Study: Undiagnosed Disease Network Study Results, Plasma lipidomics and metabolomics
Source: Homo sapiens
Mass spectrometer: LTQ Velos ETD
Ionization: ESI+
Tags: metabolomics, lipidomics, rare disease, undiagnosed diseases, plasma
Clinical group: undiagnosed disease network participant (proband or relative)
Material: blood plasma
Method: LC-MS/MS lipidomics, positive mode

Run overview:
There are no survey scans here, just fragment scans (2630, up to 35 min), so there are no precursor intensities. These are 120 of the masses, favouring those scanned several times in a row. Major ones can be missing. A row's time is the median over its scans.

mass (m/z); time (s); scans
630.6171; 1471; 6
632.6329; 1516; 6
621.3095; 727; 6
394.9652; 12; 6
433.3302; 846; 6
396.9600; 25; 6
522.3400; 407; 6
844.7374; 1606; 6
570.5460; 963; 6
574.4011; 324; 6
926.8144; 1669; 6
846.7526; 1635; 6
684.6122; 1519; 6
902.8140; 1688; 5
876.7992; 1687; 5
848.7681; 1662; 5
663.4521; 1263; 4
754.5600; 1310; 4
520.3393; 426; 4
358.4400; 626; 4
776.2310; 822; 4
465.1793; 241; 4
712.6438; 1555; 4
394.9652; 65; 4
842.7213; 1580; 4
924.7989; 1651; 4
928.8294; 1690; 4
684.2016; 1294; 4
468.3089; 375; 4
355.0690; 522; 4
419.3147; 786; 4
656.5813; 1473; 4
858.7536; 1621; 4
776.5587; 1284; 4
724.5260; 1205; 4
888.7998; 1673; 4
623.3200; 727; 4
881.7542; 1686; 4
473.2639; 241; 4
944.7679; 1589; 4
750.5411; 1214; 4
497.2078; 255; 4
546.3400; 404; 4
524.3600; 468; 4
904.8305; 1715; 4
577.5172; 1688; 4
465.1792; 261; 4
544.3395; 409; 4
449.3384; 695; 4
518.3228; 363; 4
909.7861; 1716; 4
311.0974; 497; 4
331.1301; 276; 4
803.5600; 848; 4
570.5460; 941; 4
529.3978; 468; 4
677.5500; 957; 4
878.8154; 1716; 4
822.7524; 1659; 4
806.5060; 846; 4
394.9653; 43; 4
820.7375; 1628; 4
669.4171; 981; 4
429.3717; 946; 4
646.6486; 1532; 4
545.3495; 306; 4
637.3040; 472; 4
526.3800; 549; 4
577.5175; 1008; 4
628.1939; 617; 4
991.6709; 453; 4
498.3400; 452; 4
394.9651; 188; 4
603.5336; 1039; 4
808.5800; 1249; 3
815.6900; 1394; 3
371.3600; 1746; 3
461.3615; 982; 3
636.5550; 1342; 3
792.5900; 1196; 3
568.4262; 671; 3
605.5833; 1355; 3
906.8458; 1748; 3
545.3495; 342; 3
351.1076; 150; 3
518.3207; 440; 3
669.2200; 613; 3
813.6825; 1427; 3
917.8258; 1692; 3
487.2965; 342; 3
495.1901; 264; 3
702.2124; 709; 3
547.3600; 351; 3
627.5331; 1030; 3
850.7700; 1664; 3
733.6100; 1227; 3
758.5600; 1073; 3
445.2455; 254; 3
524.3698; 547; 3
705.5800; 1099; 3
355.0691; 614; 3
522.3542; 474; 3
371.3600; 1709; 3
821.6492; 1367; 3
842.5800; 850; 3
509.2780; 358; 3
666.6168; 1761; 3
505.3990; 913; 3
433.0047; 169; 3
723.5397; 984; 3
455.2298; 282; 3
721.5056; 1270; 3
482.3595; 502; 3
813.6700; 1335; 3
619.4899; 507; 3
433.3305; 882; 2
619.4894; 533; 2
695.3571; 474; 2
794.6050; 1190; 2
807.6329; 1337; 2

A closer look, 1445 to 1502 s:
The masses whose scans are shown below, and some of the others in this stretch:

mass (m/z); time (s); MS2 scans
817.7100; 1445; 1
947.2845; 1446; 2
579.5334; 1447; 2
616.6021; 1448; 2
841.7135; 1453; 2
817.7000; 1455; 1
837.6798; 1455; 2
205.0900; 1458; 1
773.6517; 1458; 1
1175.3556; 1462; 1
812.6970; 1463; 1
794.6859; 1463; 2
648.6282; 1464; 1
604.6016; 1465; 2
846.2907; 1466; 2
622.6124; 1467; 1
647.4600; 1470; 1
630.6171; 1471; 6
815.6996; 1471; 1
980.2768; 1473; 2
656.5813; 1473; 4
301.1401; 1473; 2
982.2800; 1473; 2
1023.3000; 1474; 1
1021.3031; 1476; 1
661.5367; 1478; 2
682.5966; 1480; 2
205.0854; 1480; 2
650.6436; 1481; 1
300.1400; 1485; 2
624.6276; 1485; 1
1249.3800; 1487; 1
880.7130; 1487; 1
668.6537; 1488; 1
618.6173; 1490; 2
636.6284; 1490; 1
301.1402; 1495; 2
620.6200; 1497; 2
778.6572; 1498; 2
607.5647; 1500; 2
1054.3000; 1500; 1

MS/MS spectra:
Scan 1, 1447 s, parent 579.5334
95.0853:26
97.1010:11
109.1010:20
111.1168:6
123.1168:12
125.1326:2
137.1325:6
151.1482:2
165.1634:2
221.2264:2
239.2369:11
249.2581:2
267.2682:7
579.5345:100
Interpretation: Composition C37H71O4+; not identified further. Confidence 1.00. Likely class: Glycerolipids.
Peak formulas, by exact mass:
579.5345 C37H71O4+ precursor
267.2682 C18H35O+
249.2581 C18H33+
239.2369 C16H31O+
221.2264 C16H29+
165.1634 C12H21+
151.1482 C11H19+
137.1325 C10H17+
125.1326 C9H17+
123.1168 C9H15+
111.1168 C8H15+
109.1010 C8H13+
97.1010 C7H13+
95.0853 C7H11+

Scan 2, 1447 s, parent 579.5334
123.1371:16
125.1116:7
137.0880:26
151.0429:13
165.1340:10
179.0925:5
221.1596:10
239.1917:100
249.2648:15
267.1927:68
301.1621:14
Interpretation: Composition C37H71O4+; not identified further. A better scan would help confirm this. Some main peaks are unassigned, so the spectrum may be mixed.

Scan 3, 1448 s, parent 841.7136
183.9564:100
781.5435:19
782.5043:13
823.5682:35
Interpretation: Tentative composition C49H98N2O6P+. A better scan would help confirm this.

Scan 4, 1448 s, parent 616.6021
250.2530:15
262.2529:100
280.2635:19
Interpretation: Composition C41H78NO2+; not identified further. Confidence 0.99.
Peak formulas, by exact mass:
280.2635 C18H34NO+
262.2529 C18H32N+
250.2530 C17H32N+

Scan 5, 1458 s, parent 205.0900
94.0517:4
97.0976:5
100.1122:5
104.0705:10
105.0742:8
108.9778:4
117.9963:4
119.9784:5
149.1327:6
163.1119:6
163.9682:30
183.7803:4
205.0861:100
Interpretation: Unassigned.

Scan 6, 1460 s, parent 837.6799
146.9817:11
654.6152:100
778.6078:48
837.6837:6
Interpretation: Likely the lipid SM 42:1;O2 (C47H95N2O6P, [M+Na]+). Confidence 0.83.
Peak formulas, by exact mass:
837.6837 C47H95N2NaO6P+ precursor
778.6078 C44H86NNaO6P+ (loss of C3H9N)
654.6152 C42H81NNaO2+
146.9817 C2H5NaO4P+

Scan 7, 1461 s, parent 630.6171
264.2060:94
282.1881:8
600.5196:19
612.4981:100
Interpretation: Composition C42H80NO2+; not identified further. A better scan would help confirm this. Some main peaks are unassigned, so the spectrum may be mixed.

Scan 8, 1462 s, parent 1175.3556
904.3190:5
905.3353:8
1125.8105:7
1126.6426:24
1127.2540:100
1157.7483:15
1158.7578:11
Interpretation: Tentative composition C56H64NaO26+. Some main peaks are unassigned, so the spectrum may be mixed.

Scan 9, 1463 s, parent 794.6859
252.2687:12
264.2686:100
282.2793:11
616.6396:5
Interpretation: Ion C48H92NO7+, likely [M+H-H2O]+ of C48H93NO8; structure open. Confidence 0.99. Likely class: Sphingolipids.
Peak formulas, by exact mass:
616.6396 C42H82NO+
282.2793 C18H36NO+
264.2686 C18H34N+
252.2687 C17H34N+

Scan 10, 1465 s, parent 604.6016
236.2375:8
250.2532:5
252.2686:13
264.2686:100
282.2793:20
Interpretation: ceramide; Cer 18:1;O2/22:0; C40H79NO3; [M+H-H2O]+. Double-bond positions are not determined.
Peak formulas, by exact mass:
282.2793 C18H36NO+
264.2686 C18H34N+
252.2686 C17H34N+
250.2532 C17H32N+
236.2375 C16H30N+

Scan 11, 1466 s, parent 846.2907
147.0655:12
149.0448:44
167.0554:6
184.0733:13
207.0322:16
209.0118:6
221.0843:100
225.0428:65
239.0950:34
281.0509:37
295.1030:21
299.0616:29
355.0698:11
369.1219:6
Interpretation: Fragments with one fitting formula: 149.0448 C5H9O5+, 147.0655 C6H11O4+.

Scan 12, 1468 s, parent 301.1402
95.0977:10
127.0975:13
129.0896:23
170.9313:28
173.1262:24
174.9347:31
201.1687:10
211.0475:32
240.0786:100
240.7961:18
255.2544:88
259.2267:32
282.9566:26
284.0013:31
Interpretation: Composition C16H22NaO4+; not identified further. This ion alone may not settle the call. Some main peaks are unassigned, so the spectrum may be mixed.

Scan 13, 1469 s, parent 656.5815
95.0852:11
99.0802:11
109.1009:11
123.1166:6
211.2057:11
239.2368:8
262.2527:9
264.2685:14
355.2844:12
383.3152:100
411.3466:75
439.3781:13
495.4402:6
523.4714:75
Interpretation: [M+NH4]+ of TG 36:0, C39H74O6 (rule-based lipid annotation).
Peak formulas, by exact mass:
523.4714 C33H63O4+
495.4402 C31H59O4+
439.3781 C27H51O4+
411.3466 C25H47O4+
383.3152 C23H43O4+
355.2844 C21H39O4+
264.2685 C18H34N+
262.2527 C18H32N+
239.2368 C16H31O+
211.2057 C14H27O+
123.1166 C9H15+
109.1009 C8H13+
99.0802 C6H11O+
95.0852 C7H11+

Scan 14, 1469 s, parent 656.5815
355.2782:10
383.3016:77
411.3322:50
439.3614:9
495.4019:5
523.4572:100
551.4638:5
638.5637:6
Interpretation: Tentative composition C39H78NO6+.

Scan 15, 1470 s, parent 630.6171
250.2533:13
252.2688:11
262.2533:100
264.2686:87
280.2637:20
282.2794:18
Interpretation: ceramide; Cer 42:2;O2; C42H81NO3; [M+H-H2O]+.
Peak formulas, by exact mass:
282.2794 C18H36NO+
280.2637 C18H34NO+
264.2686 C18H34N+
262.2533 C18H32N+
252.2688 C17H34N+
250.2533 C17H32N+

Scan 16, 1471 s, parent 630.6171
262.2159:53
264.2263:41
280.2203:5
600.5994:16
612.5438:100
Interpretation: Tentative composition C42H80NO2+. A better scan would help confirm this. Some main peaks are unassigned, so the spectrum may be mixed.

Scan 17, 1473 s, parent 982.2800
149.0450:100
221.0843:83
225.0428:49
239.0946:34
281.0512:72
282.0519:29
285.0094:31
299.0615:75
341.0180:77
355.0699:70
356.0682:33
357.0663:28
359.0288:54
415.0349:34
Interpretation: Unknown.

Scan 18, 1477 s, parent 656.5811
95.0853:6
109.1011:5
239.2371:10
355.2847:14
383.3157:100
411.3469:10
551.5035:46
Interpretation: Ion C39H78NO6+, likely [M+NH4]+ of C39H74O6; structure open. Confidence 0.99.
Peak formulas, by exact mass:
551.5035 C35H67O4+
411.3469 C25H47O4+
383.3157 C23H43O4+
355.2847 C21H39O4+
239.2371 C16H31O+
109.1011 C8H13+
95.0853 C7H11+

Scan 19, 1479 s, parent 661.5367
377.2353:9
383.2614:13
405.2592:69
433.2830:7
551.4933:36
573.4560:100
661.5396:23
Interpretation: Composition C39H74NaO6+; not identified further. A better scan would help confirm this. Some main peaks are unassigned, so the spectrum may be mixed.

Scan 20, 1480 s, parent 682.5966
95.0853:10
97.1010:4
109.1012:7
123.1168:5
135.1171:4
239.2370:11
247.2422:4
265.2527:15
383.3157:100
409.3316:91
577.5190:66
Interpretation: [M+NH4]+ of TG 38:1, C41H76O6 (rule-based lipid annotation).
Peak formulas, by exact mass:
577.5190 C37H69O4+
409.3316 C25H45O4+
383.3157 C23H43O4+
265.2527 C18H33O+
247.2422 C18H31+
239.2370 C16H31O+
135.1171 C10H15+
123.1168 C9H15+
109.1012 C8H13+
97.1010 C7H13+
95.0853 C7H11+

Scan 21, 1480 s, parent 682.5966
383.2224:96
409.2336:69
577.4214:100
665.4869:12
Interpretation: Composition C41H80NO6+; not identified further. A better scan would help confirm this. Some main peaks are unassigned, so the spectrum may be mixed.

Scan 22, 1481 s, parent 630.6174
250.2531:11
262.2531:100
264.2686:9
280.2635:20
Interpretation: Composition C42H80NO2+; not identified further. Confidence 1.00.
Peak formulas, by exact mass:
280.2635 C18H34NO+
264.2686 C18H34N+
262.2531 C18H32N+
250.2531 C17H32N+

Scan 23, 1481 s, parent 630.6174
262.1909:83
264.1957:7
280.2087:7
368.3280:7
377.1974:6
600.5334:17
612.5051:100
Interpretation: Composition C42H80NO2+; not identified further. A better scan would help confirm this. Some main peaks are unassigned, so the spectrum may be mixed.

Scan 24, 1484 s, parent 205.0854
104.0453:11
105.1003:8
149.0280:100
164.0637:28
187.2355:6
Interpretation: Ion C12H13O3+, likely [M+H]+ of C12H12O3; structure open. Some main peaks are unassigned, so the spectrum may be mixed.

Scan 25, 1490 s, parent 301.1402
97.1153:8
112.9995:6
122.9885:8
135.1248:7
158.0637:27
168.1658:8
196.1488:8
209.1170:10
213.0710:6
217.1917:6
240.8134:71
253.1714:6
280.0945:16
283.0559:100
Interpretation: Composition C16H22NaO4+; not identified further. This ion alone may not settle the call. Some main peaks are unassigned, so the spectrum may be mixed.

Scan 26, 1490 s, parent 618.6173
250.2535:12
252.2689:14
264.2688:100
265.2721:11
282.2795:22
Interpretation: [M+H-H2O]+ of Cer 18:1;O2/23:0, C41H81NO3 (rule-based lipid annotation).
Peak formulas, by exact mass:
282.2795 C18H36NO+
264.2688 C18H34N+
252.2689 C17H34N+
250.2535 C17H32N+

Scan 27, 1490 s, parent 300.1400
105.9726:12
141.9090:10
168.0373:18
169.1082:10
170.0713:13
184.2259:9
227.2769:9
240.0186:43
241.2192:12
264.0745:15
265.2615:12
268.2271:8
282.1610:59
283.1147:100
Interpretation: Losses from the precursor: NH3 to 283.1147. Fragments with one fitting formula: 169.1082 C7H13N4O+.

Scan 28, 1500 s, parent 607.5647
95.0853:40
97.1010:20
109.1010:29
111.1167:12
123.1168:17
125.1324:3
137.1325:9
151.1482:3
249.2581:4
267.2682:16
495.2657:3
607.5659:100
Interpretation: Composition C39H75O4+; not identified further. Confidence 1.00.
Peak formulas, by exact mass:
607.5659 C39H75O4+ precursor
267.2682 C18H35O+
249.2581 C18H33+
151.1482 C11H19+
137.1325 C10H17+
125.1324 C9H17+
123.1168 C9H15+
111.1167 C8H15+
109.1010 C8H13+
97.1010 C7H13+
95.0853 C7H11+

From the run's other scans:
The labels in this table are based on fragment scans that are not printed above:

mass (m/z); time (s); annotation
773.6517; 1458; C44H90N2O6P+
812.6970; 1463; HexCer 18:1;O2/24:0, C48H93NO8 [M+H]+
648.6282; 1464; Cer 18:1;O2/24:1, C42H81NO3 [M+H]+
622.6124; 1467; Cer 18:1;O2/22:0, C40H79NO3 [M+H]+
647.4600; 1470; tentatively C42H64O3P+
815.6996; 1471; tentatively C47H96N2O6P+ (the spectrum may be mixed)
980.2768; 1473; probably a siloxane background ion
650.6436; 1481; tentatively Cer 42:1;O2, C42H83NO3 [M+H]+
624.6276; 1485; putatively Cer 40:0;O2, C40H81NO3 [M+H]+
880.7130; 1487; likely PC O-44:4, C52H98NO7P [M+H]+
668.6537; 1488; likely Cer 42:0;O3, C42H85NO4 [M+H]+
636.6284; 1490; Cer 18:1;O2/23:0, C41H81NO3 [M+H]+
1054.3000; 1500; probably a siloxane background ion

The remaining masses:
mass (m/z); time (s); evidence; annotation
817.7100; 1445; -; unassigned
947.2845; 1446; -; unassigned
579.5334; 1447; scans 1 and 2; C37H71O4+
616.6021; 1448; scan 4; C41H78NO2+
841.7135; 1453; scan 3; tentatively C49H98N2O6P+
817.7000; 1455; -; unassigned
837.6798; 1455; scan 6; likely SM 42:1;O2, C47H95N2O6P [M+Na]+
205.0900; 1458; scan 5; unassigned
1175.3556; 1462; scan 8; tentatively C56H64NaO26+ (the spectrum may be mixed)
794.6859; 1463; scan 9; probably C48H93NO8 [M+H-H2O]+
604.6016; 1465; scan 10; Cer 18:1;O2/22:0, C40H79NO3 [M+H-H2O]+
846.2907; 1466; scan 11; unassigned
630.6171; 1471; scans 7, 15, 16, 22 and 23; Cer 42:2;O2, C42H81NO3 [M+H-H2O]+
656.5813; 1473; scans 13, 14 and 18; TG 36:0, C39H74O6 [M+NH4]+
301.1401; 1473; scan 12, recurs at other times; probably C16H22NaO4+ (the spectrum may be mixed) (perhaps background, or a peak's tail)
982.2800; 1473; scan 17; unassigned
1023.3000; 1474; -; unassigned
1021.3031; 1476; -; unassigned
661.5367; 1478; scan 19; probably C39H74NaO6+ (the spectrum may be mixed)
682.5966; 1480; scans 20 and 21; TG 38:1, C41H76O6 [M+NH4]+
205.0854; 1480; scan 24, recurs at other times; probably C12H12O3 [M+H]+ (the spectrum may be mixed) (perhaps background, or a peak's tail)
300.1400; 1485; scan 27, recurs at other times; unassigned (perhaps background, or a peak's tail)
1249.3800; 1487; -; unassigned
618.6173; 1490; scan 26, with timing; probably [M+H-H2O]+ of the molecule that gives 636.6284 (Cer 18:1;O2/23:0)
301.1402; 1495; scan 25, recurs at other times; probably C16H22NaO4+ (the spectrum may be mixed) (perhaps background, or a peak's tail)
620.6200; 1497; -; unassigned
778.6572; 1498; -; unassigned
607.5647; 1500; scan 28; C39H75O4+

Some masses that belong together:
- At 1490 s, 2 masses probably come from one molecule, Cer 18:1;O2/23:0 (C41H81NO3): 636.6284 [M+H]+ and 618.6173 [M+H-H2O]+.